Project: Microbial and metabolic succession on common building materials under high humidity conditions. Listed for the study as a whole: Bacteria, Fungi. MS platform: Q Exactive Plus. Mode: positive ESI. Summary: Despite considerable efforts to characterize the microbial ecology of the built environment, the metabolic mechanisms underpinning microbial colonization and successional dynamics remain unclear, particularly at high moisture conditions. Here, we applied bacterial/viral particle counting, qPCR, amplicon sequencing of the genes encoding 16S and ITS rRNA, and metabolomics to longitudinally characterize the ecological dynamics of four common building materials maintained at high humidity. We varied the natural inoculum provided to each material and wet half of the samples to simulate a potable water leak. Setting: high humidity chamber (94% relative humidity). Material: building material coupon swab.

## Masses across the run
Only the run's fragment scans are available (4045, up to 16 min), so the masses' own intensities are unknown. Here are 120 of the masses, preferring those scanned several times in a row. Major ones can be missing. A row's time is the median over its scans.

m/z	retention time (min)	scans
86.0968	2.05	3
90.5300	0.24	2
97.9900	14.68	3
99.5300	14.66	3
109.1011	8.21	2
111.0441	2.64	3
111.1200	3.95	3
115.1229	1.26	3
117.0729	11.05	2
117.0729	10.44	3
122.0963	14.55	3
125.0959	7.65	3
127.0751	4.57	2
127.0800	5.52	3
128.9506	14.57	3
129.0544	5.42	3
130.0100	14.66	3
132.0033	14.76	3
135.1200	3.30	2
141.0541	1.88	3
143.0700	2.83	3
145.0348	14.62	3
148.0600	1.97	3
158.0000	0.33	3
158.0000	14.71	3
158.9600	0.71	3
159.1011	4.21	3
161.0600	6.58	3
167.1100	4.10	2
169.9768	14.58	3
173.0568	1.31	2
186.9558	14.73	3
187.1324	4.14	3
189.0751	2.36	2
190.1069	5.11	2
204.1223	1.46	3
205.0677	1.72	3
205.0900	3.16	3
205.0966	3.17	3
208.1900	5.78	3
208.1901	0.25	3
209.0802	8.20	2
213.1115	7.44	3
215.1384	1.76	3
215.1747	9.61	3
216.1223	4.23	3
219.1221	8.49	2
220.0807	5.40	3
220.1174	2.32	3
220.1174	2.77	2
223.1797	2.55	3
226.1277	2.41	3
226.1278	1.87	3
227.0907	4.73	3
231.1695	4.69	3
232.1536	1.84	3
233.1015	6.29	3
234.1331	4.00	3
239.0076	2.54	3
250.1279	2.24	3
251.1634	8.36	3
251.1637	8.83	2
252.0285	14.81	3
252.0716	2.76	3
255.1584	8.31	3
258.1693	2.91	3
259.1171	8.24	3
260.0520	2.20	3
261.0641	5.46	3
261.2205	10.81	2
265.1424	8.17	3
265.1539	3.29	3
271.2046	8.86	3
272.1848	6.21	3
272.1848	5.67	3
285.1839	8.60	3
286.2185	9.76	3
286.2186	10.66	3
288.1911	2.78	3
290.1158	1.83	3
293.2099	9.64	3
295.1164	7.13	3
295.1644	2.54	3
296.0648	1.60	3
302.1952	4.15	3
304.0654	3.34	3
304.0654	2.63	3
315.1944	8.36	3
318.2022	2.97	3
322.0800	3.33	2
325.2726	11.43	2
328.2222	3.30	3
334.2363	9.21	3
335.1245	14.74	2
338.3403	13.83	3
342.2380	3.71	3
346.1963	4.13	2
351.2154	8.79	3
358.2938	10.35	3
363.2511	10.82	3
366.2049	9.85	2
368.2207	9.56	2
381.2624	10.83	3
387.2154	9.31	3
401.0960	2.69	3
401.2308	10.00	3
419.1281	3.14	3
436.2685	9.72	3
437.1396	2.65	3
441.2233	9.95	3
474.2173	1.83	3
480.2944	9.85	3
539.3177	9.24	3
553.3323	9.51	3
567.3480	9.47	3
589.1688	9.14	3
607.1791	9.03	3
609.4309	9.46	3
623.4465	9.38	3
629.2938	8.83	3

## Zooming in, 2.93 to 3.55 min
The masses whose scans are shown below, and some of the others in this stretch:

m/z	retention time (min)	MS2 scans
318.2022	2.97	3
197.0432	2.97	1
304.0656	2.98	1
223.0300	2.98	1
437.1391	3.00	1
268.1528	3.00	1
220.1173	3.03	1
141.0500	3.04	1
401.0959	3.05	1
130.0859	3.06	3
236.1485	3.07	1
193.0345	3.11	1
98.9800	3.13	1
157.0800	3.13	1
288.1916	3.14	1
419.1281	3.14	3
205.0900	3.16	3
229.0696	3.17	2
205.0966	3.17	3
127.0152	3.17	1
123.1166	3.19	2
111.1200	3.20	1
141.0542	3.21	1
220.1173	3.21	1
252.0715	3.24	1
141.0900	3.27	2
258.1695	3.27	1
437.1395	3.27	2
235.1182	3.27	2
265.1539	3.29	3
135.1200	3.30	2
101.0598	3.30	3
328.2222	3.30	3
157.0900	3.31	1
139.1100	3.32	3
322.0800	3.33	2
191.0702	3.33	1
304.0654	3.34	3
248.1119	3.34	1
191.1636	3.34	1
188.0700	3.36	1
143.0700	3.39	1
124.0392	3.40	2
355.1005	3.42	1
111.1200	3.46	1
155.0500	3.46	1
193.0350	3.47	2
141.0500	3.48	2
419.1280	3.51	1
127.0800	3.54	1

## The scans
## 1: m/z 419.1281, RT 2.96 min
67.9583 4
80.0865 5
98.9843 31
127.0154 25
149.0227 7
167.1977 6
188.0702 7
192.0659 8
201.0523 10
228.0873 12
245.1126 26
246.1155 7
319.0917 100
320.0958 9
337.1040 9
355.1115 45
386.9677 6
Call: Ion formula C16H23N2O11+; adduct and structure open. This ion alone may not settle the call. Estimated probability 0.96.
Peaks: 337.1040: C15H17N2O7+; 319.0917: C15H15N2O6+; 245.1126: C10H17N2O5+; 228.0873: C10H14NO5+; 192.0659: C10H10NO3+; 188.0702: C11H10NO2+; 149.0227: C8H5O3+

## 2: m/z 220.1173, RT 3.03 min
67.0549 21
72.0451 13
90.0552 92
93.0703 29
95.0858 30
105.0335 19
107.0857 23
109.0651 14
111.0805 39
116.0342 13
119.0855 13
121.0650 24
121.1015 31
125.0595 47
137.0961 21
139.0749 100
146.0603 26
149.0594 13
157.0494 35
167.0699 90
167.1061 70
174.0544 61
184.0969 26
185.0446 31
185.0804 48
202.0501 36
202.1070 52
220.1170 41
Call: Ion formula C9H18NO5+; adduct and structure open. Estimated probability 1.00.
Peaks: 220.1170: C9H18NO5+ (precursor); 202.1070: C9H16NO4+ (loss of H2O); 185.0804: C9H13O4+ (loss of H2O + NH3); 184.0969: C9H14NO3+ (loss of 2 H2O); 167.0699: C9H11O3+ (loss of 2 H2O + NH3); 157.0494: C7H9O4+; 149.0594: C9H9O2+; 139.0749: C8H11O2+; 125.0595: C7H9O2+; 121.0650: C8H9O+; 111.0805: C7H11O+; 109.0651: C7H9O+; 107.0857: C8H11+; 105.0335: C7H5O+; 95.0858: C7H11+; 93.0703: C7H9+; 67.0549: C5H7+

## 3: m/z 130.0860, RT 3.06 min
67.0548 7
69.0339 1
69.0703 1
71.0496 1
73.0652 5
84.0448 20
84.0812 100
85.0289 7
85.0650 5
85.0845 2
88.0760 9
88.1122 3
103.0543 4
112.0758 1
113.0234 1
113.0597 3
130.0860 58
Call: C6H12NO2+; most likely C6H11NO2 as [M+H]+. No structure assigned. Estimated probability 0.93.
Peaks: 130.0860: C6H12NO2+ (precursor); 88.0760: C4H10NO+ (loss of C2H2O); 85.0650: C5H9O+ (loss of CH3NO); 85.0289: C4H5O2+ (loss of C2H7N); 84.0812: C5H10N+ (loss of CH2O2); 84.0448: C4H6NO+ (loss of C2H6O); 73.0652: C4H9O+ (loss of C2H3NO); 67.0548: C5H7+ (loss of CH5NO2)

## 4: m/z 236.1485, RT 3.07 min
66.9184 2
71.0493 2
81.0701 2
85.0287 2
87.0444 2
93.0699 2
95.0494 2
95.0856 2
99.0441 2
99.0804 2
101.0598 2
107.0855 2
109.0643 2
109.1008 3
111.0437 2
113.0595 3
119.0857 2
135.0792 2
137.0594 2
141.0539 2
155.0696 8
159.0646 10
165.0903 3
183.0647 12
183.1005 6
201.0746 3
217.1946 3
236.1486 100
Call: Tentative composition C10H22NO5+. A better scan would help confirm this. Estimated probability 0.81.
Peaks: 236.1486: C10H22NO5+ (precursor); 165.0903: C10H13O2+; 159.0646: C7H11O4+; 155.0696: C8H11O3+; 141.0539: C7H9O3+; 137.0594: C8H9O2+; 119.0857: C9H11+; 113.0595: C6H9O2+; 111.0437: C6H7O2+; 109.1008: C8H13+; 109.0643: C7H9O+; 107.0855: C8H11+; 101.0598: C5H9O2+; 99.0804: C6H11O+; 99.0441: C5H7O2+; 95.0856: C7H11+; 95.0494: C6H7O+; 93.0699: C7H9+; 87.0444: C4H7O2+; 85.0287: C4H5O2+; 81.0701: C6H9+; 71.0493: C4H7O+

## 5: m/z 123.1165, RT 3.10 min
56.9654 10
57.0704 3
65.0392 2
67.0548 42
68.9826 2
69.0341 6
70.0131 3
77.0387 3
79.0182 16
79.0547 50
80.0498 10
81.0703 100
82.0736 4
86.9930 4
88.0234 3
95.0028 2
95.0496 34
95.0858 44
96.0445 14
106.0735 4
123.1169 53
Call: Ion formula C9H15+; adduct and structure open. May be an in-source fragment. Estimated probability 0.91.
Peaks: 123.1169: C9H15+ (precursor); 95.0858: C7H11+ (loss of C2H4); 81.0703: C6H9+ (loss of C3H6); 79.0547: C6H7+ (loss of C3H8); 67.0548: C5H7+ (loss of C4H8)

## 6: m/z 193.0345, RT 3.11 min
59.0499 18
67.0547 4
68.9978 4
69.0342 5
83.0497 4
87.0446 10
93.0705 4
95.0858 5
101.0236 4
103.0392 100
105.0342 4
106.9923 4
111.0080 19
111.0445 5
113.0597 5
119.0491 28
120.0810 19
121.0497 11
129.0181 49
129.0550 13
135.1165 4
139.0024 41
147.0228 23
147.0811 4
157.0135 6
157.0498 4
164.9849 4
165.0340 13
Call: Precursor loses 3 H2O to 139.0024, CH2O2 + H2O to 129.0181. By mass alone: 103.0392 C4H7O3+, 87.0446 C4H7O2+, 59.0499 C3H7O+. Candidate ion formulas, none certain: C6H9O7+, score 0.36. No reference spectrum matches.

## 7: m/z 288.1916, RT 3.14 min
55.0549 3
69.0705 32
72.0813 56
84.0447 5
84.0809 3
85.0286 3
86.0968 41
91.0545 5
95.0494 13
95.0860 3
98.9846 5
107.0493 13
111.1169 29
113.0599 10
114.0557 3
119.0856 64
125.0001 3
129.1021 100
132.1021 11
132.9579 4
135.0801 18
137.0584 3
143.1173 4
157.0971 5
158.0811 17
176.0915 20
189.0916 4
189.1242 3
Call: Tentative composition C13H26N3O4+. Estimated probability 0.73.
Peaks: 176.0915: C7H14NO4+; 158.0811: C7H12NO3+; 157.0971: C7H13N2O2+; 135.0801: C9H11O+; 132.1021: C6H14NO2+; 129.1021: C6H13N2O+; 119.0856: C9H11+; 113.0599: C6H9O2+; 111.1169: C8H15+; 107.0493: C7H7O+; 95.0494: C6H7O+; 91.0545: C7H7+; 86.0968: C5H12N+; 84.0447: C4H6NO+; 72.0813: C4H10N+; 69.0705: C5H9+

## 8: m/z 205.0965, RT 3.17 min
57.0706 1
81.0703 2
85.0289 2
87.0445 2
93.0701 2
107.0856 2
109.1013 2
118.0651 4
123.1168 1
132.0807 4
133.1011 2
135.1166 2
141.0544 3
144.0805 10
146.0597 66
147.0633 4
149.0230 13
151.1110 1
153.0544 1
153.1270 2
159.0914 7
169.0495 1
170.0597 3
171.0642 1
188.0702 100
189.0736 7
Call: Putatively Tryptophan (C11H12N2O2, [M+H]+): NC(Cc1c[nH]c2ccccc12)C(=O)O The spectrum does not separate it from O=C(O)CNCc1c[nH]c2ccccc12.
Peaks: 188.0702: C11H10NO2+ (loss of NH3); 170.0597: C11H8NO+ (loss of H2O + NH3); 159.0914: C10H11N2+ (loss of CH2O2); 146.0597: C9H8NO+ (loss of C2H5NO); 144.0805: C10H10N+ (loss of CH3NO2); 132.0807: C9H10N+ (loss of C2H3NO2); 118.0651: C8H8N+ (loss of C3H5NO2)

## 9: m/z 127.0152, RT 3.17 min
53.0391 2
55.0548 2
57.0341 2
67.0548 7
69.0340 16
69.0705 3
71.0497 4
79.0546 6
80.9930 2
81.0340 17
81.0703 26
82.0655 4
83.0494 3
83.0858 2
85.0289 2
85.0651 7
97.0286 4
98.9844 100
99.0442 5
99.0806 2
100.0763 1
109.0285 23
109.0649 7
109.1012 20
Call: Likely Ethyl dihydrogen phosphate, CCOP(=O)(O)O (C2H7O4P, [M+H]+).

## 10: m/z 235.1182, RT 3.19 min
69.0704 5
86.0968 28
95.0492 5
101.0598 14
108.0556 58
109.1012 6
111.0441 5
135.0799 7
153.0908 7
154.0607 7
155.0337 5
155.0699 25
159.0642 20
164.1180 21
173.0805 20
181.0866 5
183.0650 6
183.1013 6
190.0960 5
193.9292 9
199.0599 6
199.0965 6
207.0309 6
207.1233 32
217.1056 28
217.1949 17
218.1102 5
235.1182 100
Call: Tentative composition C11H15N4O2+. Estimated probability 0.63.
Peaks: 235.1182: C11H15N4O2+ (precursor); 207.1233: C10H15N4O+ (loss of CO); 183.1013: C8H13N3O2+•; 164.1180: C9H14N3+ (loss of C2HNO2); 155.0699: C6H9N3O2+•; 154.0607: C6H8N3O2+ (loss of C5H7N); 153.0908: C9H13O2+ (loss of C2H2N4); 135.0799: C9H11O+; 111.0441: C6H7O2+; 109.1012: C8H13+; 108.0556: C5H6N3+; 101.0598: C5H9O2+; 95.0492: C6H7O+; 86.0968: C5H12N+; 69.0704: C5H9+
Chance of each structure for C11H14N4O2 [M+H]+: pre-aurantiamine, CC(C)C1NC(=O)C(=Cc2c[nH]cn2)NC1=O: 44%; Cyclo(his-pro), O=C1C(Cc2cnc[nH]2)N=C(O)C2CCCN12: 4%; not listed: 52%

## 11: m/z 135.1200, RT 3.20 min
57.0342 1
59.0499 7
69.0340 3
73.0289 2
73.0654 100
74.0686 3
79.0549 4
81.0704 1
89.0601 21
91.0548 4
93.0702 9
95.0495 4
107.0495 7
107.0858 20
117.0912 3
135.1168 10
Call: Formula: undetermined. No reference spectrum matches.

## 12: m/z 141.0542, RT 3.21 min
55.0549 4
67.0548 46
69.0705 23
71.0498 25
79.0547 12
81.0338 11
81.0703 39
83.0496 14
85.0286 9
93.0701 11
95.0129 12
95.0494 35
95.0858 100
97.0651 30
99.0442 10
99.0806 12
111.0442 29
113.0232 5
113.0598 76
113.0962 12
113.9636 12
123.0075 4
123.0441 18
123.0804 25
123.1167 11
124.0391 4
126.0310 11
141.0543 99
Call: Ion formula C7H9O3+; adduct and structure open. Estimated probability 1.00.
Peaks: 141.0543: C7H9O3+ (precursor); 126.0310: C6H6O3+•; 123.0441: C7H7O2+ (loss of H2O); 113.0598: C6H9O2+ (loss of CO); 113.0232: C5H5O3+ (loss of C2H4); 111.0442: C6H7O2+ (loss of CH2O); 99.0442: C5H7O2+ (loss of C2H2O); 97.0651: C6H9O+ (loss of CO2); 95.0494: C6H7O+ (loss of CH2O2); 95.0129: C5H3O2+ (loss of C2H6O); 85.0286: C4H5O2+ (loss of C3H4O); 83.0496: C5H7O+ (loss of C2H2O2); 81.0338: C5H5O+ (loss of C2H4O2); 79.0547: C6H7+ (loss of CH2O3); 71.0498: C4H7O+ (loss of C3H2O2); 69.0705: C5H9+ (loss of C2O3); 67.0548: C5H7+ (loss of C2H2O3); 55.0549: C4H7+ (loss of C3H2O3)

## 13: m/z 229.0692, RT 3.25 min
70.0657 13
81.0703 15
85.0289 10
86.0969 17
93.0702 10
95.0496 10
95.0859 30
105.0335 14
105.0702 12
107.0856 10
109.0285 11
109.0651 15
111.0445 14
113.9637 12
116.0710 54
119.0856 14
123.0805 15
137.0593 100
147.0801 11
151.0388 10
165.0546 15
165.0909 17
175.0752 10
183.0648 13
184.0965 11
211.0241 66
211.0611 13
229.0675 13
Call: Precursor loses CH2O2 to 183.0648, CH2O2 + H2O to 165.0546. By mass alone: 123.0805 C8H11O+, 111.0445 C6H7O2+, 109.0651 C7H9O+, 109.0285 C6H5O2+, 105.0702 C8H9+, 95.0859 C7H11+, 95.0496 C6H7O+, 93.0702 C7H9+, 85.0289 C4H5O2+, 81.0703 C6H9+, 70.0657 C4H8N+. Formula: undetermined. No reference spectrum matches.

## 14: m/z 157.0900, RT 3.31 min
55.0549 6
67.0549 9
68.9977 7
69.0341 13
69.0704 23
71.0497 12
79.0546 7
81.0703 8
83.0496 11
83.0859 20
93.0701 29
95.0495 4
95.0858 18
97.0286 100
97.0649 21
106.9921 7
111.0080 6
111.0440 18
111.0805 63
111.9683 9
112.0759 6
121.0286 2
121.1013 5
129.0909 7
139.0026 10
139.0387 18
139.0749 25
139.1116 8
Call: Formula: undetermined. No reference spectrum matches.

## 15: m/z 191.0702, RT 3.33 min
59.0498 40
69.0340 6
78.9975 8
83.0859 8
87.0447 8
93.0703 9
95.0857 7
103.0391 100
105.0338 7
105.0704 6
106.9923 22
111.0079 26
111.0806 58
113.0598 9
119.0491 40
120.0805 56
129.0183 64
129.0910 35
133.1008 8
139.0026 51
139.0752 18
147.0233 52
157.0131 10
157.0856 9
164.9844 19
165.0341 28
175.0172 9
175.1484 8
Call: By mass alone: 129.0910 C7H13O2+, 113.0598 C6H9O2+, 111.0806 C7H11O+, 111.0079 C5H3O3+, 105.0704 C8H9+, 93.0703 C7H9+, 87.0447 C4H7O2+, 83.0859 C6H11+, 69.0340 C4H5O+, 59.0498 C3H7O+. Formula: undetermined. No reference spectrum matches.

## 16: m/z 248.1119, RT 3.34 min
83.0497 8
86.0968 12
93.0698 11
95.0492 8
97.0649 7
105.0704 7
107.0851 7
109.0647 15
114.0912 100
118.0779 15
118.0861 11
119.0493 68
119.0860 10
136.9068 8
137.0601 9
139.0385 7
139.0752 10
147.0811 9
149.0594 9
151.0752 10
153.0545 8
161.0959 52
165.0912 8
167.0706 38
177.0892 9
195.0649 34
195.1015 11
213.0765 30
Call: Tentative composition C10H18NO6+. Estimated probability 0.58.
Peaks: 213.0765: C10H13O5+ (loss of H2O + NH3); 195.0649: C10H11O4+ (loss of 2 H2O + NH3); 167.0706: C9H11O3+; 153.0545: C8H9O3+; 151.0752: C9H11O2+; 149.0594: C9H9O2+; 139.0752: C8H11O2+; 139.0385: C7H7O3+; 137.0601: C8H9O2+; 119.0860: C9H11+; 119.0493: C8H7O+; 118.0861: C5H12NO2+; 118.0779: C9H10+•; 114.0912: C6H12NO+; 109.0647: C7H9O+; 107.0851: C8H11+; 105.0704: C8H9+; 97.0649: C6H9O+; 95.0492: C6H7O+; 93.0698: C7H9+; 86.0968: C5H12N+; 83.0497: C5H7O+
Chance of each structure for C10H17NO6 [M+H]+: 4-amino-4-(2-carboxyethyl)heptanedioic acid, NC(CCC(=O)O)(CCC(=O)O)CCC(=O)O: 48%; not listed: 52%

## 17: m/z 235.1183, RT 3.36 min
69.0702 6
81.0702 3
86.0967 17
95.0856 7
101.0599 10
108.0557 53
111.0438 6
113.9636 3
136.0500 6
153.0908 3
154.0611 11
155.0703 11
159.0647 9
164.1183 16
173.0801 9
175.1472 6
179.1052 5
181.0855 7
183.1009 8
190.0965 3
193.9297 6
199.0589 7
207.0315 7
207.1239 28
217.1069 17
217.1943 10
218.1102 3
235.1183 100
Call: Tentative composition C11H15N4O2+. Estimated probability 0.63.
Peaks: 235.1183: C11H15N4O2+ (precursor); 207.1239: C10H15N4O+ (loss of CO); 183.1009: C8H13N3O2+•; 181.0855: C8H11N3O2+•; 164.1183: C9H14N3+ (loss of C2HNO2); 154.0611: C6H8N3O2+ (loss of C5H7N); 153.0908: C9H13O2+ (loss of C2H2N4); 136.0500: C6H6N3O+ (loss of C5H9NO); 111.0438: C6H7O2+; 108.0557: C5H6N3+; 101.0599: C5H9O2+; 95.0856: C7H11+; 86.0967: C5H12N+; 81.0702: C6H9+; 69.0702: C5H9+

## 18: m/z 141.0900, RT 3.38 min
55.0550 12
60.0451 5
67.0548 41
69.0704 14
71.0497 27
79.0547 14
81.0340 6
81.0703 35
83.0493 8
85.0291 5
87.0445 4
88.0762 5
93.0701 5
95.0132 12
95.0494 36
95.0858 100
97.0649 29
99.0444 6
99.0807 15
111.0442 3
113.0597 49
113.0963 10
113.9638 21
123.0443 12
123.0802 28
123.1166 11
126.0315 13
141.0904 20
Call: C8H13O2+; most likely C8H12O2 as [M+H]+. No structure assigned. Estimated probability 0.79.
Peaks: 141.0904: C8H13O2+ (precursor); 123.0802: C8H11O+ (loss of H2O); 113.0963: C7H13O+ (loss of CO); 113.0597: C6H9O2+ (loss of C2H4); 99.0807: C6H11O+ (loss of C2H2O); 99.0444: C5H7O2+ (loss of C3H6); 97.0649: C6H9O+ (loss of C2H4O); 95.0858: C7H11+ (loss of CH2O2); 95.0494: C6H7O+ (loss of C2H6O); 93.0701: C7H9+ (loss of CH4O2); 85.0291: C4H5O2+ (loss of C4H8); 83.0493: C5H7O+ (loss of C3H6O); 81.0703: C6H9+ (loss of C2H4O2); 81.0340: C5H5O+ (loss of C3H8O); 79.0547: C6H7+ (loss of C2H6O2); 71.0497: C4H7O+ (loss of C4H6O); 69.0704: C5H9+ (loss of C3H4O2); 67.0548: C5H7+ (loss of C3H6O2); 55.0550: C4H7+ (loss of C4H6O2)

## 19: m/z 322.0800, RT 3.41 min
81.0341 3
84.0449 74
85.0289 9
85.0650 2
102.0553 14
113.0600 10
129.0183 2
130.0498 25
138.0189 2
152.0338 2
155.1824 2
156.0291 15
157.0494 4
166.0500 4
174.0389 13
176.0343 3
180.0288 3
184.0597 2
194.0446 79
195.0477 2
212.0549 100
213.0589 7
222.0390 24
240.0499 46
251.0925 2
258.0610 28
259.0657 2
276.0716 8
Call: By mass alone: 130.0498 C5H8NO3+, 113.0600 C6H9O2+, 102.0553 C4H8NO2+, 85.0289 C4H5O2+, 84.0449 C4H6NO+. Candidate ion formulas, none certain: C10H17N3O7P+, score 0.09. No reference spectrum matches.

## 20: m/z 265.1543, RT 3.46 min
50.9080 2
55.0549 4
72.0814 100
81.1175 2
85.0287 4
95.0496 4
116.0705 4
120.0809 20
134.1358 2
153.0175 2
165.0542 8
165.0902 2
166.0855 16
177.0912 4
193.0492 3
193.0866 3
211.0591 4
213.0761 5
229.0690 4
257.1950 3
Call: [M+H]+ of C14H20N2O3; probably Valylphenylalanine, CC(C)C(N)C(=O)NC(Cc1ccccc1)C(=O)O or a near isomer. Estimated probability 0.74. Likely class: Carboxylic acids and derivatives.
Peaks: 177.0912: C11H13O2+ (loss of C3H8N2O); 166.0855: C9H12NO2+ (loss of C5H9NO); 165.0542: C9H9O3+; 120.0809: C8H10N+; 116.0705: C5H10NO2+; 85.0287: C4H5O2+; 72.0814: C4H10N+; 55.0549: C4H7+

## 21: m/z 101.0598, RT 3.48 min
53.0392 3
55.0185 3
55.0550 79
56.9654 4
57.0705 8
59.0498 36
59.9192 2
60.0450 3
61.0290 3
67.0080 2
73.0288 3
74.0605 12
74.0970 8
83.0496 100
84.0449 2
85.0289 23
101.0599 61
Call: Ion formula C5H9O2+; adduct and structure open. May be an in-source fragment. Estimated probability 1.00.
Peaks: 101.0599: C5H9O2+ (precursor); 85.0289: C4H5O2+ (loss of CH4); 83.0496: C5H7O+ (loss of H2O); 59.0498: C3H7O+ (loss of C2H2O); 57.0705: C4H9+ (loss of CO2); 55.0550: C4H7+ (loss of CH2O2)

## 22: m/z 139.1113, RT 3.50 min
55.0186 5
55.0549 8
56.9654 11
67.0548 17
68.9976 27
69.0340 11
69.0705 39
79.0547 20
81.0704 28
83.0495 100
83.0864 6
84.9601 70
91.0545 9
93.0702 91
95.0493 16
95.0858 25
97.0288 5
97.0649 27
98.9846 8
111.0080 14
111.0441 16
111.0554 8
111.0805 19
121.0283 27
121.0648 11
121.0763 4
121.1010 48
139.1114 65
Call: Ion formula C9H15O+; adduct and structure open. Estimated probability 1.00.
Peaks: 139.1114: C9H15O+ (precursor); 121.1010: C9H13+ (loss of H2O); 111.0805: C7H11O+ (loss of C2H4); 97.0649: C6H9O+ (loss of C3H6); 95.0858: C7H11+ (loss of C2H4O); 95.0493: C6H7O+ (loss of C3H8); 93.0702: C7H9+ (loss of C2H6O); 91.0545: C7H7+; 83.0864: C6H11+ (loss of C3H4O); 83.0495: C5H7O+ (loss of C4H8); 81.0704: C6H9+ (loss of C3H6O); 79.0547: C6H7+ (loss of C3H8O); 69.0705: C5H9+ (loss of C4H6O); 69.0340: C4H5O+ (loss of C5H10); 67.0548: C5H7+ (loss of C4H8O); 55.0549: C4H7+ (loss of C5H8O); 55.0186: C3H3O+ (loss of C6H12)
Chance of each structure for C9H14O [M+H]+: Trans,cis-2,6-Nonadienal, CCC=CCCC=CC=O: 14%; 7-methyloct-6-en-1-yn-3-ol, C#CC(O)CCC=C(C)C: 5%; CC(C)C1C=CC(=O)CC1: 5%; not listed: 76%

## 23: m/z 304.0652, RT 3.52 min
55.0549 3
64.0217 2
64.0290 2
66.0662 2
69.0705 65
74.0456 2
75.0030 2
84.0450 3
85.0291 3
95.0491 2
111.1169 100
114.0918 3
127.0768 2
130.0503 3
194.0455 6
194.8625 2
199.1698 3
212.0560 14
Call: Tentative composition C11H14NO9+. Much of the strong signal is not assigned to this ion.

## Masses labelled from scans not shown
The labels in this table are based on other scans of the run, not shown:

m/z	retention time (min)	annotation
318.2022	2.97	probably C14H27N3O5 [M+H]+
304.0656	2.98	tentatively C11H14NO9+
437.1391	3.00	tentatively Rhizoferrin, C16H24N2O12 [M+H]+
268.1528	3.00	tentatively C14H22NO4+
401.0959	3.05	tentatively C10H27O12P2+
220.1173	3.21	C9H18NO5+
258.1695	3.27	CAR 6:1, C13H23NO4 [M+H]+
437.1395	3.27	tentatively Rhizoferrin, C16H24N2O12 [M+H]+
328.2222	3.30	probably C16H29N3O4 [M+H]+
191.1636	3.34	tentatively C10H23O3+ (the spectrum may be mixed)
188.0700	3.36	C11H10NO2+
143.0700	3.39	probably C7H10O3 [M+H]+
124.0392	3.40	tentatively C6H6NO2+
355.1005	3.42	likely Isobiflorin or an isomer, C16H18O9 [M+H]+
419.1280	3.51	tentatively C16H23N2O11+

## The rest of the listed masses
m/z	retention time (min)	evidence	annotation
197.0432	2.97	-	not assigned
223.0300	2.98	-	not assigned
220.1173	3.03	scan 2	C9H18NO5+
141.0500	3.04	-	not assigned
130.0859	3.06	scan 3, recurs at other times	probably C6H11NO2 [M+H]+ (perhaps background, or a peak's tail)
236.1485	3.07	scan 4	tentatively C10H22NO5+
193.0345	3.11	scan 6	not assigned
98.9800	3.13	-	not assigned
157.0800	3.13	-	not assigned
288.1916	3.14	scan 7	tentatively C13H26N3O4+
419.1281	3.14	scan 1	probably C16H23N2O11+
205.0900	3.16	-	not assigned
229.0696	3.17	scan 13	not assigned
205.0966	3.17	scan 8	putatively Tryptophan or an isomer, C11H12N2O2 [M+H]+
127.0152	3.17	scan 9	likely Ethyl dihydrogen phosphate, C2H7O4P [M+H]+
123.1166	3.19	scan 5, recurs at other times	probably C9H15+ (perhaps background, or a peak's tail)
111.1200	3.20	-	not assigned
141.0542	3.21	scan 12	C7H9O3+
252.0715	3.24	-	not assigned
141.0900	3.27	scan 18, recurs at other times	probably C8H12O2 [M+H]+ (perhaps background, or a peak's tail)
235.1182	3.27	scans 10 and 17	tentatively C11H15N4O2+
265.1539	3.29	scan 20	likely Valylphenylalanine or an isomer, C14H20N2O3 [M+H]+
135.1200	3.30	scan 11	not assigned
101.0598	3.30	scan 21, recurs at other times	C5H9O2+ (perhaps background, or a peak's tail)
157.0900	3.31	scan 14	not assigned
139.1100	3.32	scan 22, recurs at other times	C9H15O+ (perhaps background, or a peak's tail)
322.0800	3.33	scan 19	not assigned
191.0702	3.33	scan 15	not assigned
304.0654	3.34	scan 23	tentatively C11H14NO9+ (the spectrum may be mixed)
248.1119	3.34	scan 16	tentatively C10H18NO6+
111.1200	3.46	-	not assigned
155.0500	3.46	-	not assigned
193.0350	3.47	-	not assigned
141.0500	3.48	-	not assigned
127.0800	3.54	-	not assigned